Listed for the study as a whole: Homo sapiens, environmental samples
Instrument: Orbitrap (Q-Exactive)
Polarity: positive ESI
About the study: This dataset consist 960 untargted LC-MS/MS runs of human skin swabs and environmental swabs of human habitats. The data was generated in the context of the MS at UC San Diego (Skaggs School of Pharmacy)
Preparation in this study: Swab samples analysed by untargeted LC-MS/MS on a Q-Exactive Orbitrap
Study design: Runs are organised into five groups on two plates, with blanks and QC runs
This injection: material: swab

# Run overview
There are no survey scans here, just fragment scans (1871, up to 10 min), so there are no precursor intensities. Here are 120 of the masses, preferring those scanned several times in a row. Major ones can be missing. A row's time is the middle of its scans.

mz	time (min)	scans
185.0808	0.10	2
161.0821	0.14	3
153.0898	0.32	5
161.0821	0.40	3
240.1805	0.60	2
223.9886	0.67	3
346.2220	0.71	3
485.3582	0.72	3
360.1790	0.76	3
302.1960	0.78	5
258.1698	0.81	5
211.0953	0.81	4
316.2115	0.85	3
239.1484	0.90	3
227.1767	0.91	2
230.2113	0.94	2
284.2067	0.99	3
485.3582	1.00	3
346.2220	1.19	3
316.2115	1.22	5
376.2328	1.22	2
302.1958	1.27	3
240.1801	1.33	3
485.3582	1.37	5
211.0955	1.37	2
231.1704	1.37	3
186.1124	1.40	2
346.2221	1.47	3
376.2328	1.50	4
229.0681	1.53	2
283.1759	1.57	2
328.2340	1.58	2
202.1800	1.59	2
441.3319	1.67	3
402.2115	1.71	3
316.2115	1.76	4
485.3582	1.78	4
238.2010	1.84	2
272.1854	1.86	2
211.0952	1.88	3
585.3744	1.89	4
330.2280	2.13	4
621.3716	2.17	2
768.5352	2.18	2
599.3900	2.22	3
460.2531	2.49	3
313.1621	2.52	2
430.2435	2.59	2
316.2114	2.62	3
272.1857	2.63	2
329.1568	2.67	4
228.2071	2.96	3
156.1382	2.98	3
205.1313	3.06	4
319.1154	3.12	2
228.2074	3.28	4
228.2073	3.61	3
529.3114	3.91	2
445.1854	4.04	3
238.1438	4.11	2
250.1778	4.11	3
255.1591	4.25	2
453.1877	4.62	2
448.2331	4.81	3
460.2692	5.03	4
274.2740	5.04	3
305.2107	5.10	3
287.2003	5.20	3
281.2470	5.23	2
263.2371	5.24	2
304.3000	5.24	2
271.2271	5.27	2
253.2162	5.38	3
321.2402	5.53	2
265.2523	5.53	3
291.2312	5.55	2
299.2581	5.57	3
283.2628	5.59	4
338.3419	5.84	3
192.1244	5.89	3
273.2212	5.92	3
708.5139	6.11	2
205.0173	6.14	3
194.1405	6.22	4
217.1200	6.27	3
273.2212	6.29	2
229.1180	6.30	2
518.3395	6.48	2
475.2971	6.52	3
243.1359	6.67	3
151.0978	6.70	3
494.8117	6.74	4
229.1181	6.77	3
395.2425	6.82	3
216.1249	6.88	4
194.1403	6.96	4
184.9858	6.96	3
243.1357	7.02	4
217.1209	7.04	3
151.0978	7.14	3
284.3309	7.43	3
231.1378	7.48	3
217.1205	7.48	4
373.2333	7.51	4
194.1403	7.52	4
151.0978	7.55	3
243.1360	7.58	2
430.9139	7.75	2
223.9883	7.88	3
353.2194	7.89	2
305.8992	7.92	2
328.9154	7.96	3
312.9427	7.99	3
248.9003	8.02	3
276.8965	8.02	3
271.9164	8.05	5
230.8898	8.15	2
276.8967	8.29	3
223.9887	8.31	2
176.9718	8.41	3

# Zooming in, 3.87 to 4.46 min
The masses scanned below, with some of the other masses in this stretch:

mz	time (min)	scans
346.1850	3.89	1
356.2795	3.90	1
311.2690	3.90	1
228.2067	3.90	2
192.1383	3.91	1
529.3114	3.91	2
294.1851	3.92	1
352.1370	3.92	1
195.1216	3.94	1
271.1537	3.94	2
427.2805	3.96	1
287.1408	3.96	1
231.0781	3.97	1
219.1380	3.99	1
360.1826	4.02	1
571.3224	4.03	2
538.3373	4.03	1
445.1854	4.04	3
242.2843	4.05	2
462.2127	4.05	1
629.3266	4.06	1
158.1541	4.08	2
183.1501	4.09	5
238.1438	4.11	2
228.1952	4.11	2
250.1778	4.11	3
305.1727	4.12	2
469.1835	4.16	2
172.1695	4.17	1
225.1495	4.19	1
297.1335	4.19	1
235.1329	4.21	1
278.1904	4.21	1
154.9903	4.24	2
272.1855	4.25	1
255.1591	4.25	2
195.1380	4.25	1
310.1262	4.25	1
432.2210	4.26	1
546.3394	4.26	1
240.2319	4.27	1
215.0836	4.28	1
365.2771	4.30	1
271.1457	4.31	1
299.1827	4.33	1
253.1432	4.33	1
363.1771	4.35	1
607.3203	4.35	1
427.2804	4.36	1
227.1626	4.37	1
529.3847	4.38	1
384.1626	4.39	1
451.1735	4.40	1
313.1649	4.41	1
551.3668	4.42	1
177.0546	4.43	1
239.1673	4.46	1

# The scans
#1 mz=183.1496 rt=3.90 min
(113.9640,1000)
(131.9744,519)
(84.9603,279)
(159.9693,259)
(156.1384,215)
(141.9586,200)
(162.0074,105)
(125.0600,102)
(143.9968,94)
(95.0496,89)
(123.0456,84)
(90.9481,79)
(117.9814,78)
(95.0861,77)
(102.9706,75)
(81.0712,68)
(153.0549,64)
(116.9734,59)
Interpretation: Neutral losses: HCN to 156.1384. Ion formula probably C10H19N2O+. This spectrum alone may not be enough to confirm it. Some main peaks are unassigned, so the spectrum may be mixed.

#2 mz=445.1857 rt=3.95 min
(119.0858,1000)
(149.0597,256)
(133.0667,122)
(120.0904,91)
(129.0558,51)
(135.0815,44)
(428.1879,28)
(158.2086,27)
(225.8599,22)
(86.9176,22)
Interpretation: Assigned product ions: 149.0597 C9H9O2+, 119.0858 C9H11+. Likely formula C24H28O8 ([M+H]+, ion C24H29O8+).

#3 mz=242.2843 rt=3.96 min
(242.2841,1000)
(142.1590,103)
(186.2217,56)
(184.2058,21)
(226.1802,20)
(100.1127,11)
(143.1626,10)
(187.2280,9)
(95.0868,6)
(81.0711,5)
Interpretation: Peaks explained: 186.2217 C12H28N+, 184.2058 C12H26N+, 142.1590 C9H20N+. C16H36N, seen as [M]+; assigned to Tetrabutylammonium, CCCC[N+](CCCC)(CCCC)CCCC.
Structure candidates for C16H36N [M]+, most likely first: Tetrabutylammonium, CCCC[N+](CCCC)(CCCC)CCCC (95%); not listed (5%)

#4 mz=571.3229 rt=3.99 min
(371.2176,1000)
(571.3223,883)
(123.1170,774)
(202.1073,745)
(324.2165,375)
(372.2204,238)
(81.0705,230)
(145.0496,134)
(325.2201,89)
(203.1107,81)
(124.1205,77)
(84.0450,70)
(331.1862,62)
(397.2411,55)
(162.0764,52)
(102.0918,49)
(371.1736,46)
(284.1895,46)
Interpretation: Fragments with one fitting formula: 123.1170 C9H15+, 84.0450 C4H6NO+, 81.0705 C6H9+.

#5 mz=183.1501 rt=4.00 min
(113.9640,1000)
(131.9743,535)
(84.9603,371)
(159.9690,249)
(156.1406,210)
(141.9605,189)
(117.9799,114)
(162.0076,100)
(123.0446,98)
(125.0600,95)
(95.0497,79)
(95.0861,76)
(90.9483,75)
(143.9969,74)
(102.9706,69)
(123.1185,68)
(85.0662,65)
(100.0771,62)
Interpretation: Neutral losses: HCN to 156.1406. Ion formula probably C10H19N2O+. This spectrum alone may not be enough to confirm it. Some main peaks are unassigned, so the spectrum may be mixed.

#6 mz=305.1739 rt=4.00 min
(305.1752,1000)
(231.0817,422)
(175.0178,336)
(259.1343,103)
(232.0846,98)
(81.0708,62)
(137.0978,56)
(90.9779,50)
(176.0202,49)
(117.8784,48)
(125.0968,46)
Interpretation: Fragments with one fitting formula: 125.0968 C8H13O+, 81.0708 C6H9+.

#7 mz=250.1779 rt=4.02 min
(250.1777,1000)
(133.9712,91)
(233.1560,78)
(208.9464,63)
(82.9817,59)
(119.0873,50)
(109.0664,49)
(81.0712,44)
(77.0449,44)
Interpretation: Composition C13H25NNaO2+; not identified further. Another ion of the same compound would help confirm this.

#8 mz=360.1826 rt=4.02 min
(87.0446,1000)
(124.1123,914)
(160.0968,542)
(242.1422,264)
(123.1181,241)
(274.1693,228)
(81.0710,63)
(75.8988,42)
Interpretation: Fragments with one fitting formula: 124.1123 C8H14N+, 87.0446 C4H7O2+.

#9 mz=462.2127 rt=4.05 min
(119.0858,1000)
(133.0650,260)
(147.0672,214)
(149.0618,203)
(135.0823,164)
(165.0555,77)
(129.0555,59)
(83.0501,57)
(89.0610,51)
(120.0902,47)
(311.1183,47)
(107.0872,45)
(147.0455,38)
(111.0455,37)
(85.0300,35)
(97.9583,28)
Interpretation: Appears at about the same time as scan 2, and the two masses fit one molecule, C24H28O8, as [M+H]+ there and [M+NH4]+ here. That would make the ion C24H32NO8+.

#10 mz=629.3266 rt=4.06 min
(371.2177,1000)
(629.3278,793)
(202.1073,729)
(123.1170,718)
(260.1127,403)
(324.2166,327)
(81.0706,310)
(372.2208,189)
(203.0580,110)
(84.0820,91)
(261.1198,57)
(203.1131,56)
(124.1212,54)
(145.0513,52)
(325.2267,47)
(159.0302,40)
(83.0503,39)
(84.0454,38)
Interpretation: Fragments with one fitting formula: 145.0513 C7H5N4+, 123.1170 C9H15+, 81.0706 C6H9+.

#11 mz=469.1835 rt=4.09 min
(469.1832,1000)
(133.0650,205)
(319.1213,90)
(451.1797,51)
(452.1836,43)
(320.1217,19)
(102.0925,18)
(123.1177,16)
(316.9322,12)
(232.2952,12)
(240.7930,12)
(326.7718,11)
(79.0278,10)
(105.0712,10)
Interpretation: Composition C24H30NaO8+; not identified further. Another ion of the same compound would help confirm this.

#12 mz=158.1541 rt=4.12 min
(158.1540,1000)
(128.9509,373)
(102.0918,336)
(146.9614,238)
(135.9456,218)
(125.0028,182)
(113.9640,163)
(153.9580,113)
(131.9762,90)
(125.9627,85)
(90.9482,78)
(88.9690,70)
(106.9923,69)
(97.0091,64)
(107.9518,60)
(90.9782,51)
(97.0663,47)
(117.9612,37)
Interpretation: Neutral losses: C4H8 to 102.0918. Ion formula probably C9H20NO+.

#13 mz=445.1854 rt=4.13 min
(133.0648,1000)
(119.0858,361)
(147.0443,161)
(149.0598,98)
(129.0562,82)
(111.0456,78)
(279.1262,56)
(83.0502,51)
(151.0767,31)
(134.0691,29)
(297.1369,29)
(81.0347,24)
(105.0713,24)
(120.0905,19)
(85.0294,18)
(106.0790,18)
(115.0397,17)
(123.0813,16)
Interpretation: Composition C24H29O8+; not identified further. This scan alone may not settle the call.

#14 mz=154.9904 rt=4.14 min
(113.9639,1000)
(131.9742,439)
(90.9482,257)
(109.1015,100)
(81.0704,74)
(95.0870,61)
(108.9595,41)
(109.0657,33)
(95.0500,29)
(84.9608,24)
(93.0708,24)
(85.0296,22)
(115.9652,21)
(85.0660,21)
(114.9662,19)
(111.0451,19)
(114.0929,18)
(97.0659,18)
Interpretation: Probably not a sample metabolite as such: iron adduct ion, FeC4H7N2O+.

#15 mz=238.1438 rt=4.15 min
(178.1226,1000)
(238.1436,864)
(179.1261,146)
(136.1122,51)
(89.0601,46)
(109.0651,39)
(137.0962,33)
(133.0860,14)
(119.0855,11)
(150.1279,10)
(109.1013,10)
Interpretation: Neutral losses: C2H4O2 to 178.1226. Likely formula C13H19NO3 ([M+H]+, ion C13H20NO3+).

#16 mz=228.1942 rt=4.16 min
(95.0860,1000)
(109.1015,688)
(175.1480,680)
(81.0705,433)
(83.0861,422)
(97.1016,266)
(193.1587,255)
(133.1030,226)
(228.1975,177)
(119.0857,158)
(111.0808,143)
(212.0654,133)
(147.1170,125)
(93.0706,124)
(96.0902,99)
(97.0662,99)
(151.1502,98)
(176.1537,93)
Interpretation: Composition C13H26NO2+; not identified further.

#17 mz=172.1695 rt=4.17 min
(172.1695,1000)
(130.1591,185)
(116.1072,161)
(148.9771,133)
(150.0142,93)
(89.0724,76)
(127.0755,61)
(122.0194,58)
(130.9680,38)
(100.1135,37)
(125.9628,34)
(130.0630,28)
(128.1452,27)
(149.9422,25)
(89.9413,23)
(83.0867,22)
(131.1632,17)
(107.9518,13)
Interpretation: Neutral losses: C2H2O to 130.1591, C4H8 to 116.1072. Composition C10H22NO+; not identified further. This scan alone may not settle the call.

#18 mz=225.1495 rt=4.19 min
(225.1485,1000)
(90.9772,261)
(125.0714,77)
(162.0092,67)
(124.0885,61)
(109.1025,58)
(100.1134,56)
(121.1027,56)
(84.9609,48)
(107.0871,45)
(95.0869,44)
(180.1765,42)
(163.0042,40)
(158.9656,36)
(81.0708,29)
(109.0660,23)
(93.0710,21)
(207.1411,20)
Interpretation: Ion formula probably C13H21O3+. This scan alone may not settle the call.

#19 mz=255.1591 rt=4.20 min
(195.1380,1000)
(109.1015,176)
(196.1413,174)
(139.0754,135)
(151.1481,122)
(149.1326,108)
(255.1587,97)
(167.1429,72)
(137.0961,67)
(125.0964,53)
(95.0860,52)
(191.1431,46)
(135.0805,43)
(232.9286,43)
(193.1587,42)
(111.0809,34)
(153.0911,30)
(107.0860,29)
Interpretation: Neutral losses: C2H4O2 to 195.1380, C6H10O4 to 109.1015. Fragment formulas: 195.1380 C12H19O2+, 151.1481 C11H19+, 139.0754 C8H11O2+, 109.1015 C8H13+. Likely formula C14H22O4 ([M+H]+, ion C14H23O4+).

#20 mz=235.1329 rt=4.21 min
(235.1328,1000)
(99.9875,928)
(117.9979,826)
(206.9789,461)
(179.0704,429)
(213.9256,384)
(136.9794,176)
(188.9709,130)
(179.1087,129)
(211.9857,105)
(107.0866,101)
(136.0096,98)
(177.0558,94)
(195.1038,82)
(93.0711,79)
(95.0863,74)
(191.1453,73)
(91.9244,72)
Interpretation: Neutral losses: C4H8 to 179.0704. Fragment formulas: 179.0704 C10H11O3+, 177.0558 C10H9O3+, 107.0866 C8H11+, 93.0711 C7H9+. Ion formula probably C14H19O3+. Some main peaks are unassigned, so the spectrum may be mixed.

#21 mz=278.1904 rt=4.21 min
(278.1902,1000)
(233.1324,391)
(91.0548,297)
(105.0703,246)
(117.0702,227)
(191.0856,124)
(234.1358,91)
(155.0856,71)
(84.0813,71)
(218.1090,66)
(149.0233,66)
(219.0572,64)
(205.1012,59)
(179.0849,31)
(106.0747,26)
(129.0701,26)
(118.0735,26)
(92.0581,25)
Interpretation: Fragments: 233.1324 C18H17+, 105.0703 C8H9+, 91.0548 C7H7+. Composition C20H24N+; not identified further.

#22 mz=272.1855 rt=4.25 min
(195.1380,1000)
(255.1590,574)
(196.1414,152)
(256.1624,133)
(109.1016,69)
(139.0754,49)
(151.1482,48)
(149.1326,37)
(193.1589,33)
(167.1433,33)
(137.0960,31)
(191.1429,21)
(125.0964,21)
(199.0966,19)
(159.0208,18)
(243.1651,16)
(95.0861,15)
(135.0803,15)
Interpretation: Elutes with scan 19, and the two masses fit one molecule, C14H22O4, as [M+H]+ there and [M+NH4]+ here. That would make the ion C14H26NO4+.

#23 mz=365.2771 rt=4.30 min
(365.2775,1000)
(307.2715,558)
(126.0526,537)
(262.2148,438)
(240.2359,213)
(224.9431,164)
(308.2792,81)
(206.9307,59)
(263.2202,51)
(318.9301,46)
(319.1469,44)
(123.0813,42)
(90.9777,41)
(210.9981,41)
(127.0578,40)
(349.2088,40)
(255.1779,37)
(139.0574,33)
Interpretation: Lauramidopropyl betaine, CCCCCCCCCCCC(=O)NCCC[N+](C)(C)CC(=O)[O-] or a close isomer (C19H38N2O3, [M+Na]+). Another ion of the same compound would help confirm this.

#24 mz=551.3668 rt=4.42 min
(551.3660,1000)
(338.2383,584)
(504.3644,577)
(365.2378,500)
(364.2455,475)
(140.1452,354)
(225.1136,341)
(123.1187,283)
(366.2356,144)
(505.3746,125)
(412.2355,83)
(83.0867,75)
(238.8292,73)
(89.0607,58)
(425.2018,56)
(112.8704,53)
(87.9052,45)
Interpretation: Composition C28H52N2NaO7+; not identified further. Another ion of the same compound would help confirm this.

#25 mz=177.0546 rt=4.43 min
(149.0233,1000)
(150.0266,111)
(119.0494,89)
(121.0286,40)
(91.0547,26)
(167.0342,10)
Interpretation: Composition C10H9O3+; not identified further.

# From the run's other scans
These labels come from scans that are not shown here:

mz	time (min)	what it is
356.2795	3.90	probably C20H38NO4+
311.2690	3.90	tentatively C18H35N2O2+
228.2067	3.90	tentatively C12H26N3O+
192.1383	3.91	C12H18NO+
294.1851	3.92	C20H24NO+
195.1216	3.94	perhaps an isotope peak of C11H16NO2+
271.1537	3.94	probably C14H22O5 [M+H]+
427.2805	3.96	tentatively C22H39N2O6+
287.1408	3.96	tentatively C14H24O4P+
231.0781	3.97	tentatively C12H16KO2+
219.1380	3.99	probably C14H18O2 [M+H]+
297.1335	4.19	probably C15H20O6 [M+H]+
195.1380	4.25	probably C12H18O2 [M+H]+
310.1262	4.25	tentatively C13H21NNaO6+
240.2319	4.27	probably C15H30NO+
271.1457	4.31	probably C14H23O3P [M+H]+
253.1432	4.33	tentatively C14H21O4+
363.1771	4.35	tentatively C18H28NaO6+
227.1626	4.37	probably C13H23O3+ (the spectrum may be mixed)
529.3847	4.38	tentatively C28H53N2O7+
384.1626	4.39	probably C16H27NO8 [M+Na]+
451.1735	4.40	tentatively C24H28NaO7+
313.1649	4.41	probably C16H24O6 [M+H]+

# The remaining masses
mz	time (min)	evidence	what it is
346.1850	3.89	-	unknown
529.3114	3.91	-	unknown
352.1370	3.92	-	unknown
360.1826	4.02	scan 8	unknown
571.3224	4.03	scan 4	unknown
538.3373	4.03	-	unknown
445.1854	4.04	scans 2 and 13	probably C24H28O8 [M+H]+
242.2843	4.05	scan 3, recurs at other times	Tetrabutylammonium, C16H36N [M]+, usually a lab contaminant (perhaps background, or a peak's tail)
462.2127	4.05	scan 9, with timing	probably [M+NH4]+ of the molecule that gives 445.1854 (C24H28O8)
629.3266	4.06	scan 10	unknown
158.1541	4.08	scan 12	tentatively C9H20NO+
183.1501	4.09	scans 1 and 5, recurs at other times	tentatively C10H19N2O+ (the spectrum may be mixed) (perhaps background, or a peak's tail)
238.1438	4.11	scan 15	probably C13H19NO3 [M+H]+
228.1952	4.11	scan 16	C13H26NO2+
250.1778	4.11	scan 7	probably C13H25NNaO2+
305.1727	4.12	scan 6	unknown
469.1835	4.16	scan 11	probably C24H30NaO8+
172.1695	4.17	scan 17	probably C10H22NO+
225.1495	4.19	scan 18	tentatively C13H21O3+
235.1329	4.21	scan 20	tentatively C14H19O3+ (the spectrum may be mixed)
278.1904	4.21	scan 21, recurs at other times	C20H24N+ (perhaps background, or a peak's tail)
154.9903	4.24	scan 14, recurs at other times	probably an iron adduct ion (perhaps background, or a peak's tail)
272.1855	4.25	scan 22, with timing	probably [M+NH4]+ of the molecule that gives 255.1591 (C14H22O4)
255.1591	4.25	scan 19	probably C14H22O4 [M+H]+
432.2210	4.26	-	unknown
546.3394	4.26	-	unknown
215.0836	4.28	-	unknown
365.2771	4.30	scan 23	likely Lauramidopropyl betaine or an isomer, C19H38N2O3 [M+Na]+, usually a lab contaminant
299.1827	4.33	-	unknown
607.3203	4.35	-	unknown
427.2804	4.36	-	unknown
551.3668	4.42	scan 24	probably C28H52N2NaO7+
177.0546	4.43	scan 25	C10H9O3+
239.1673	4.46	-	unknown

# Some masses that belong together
- At 4.04 min, 2 masses probably come from one molecule, C24H28O8: 445.1854 [M+H]+ and 462.2127 [M+NH4]+.
- At 4.25 min, 2 masses probably come from one molecule, C14H22O4: 255.1591 [M+H]+ and 272.1855 [M+NH4]+.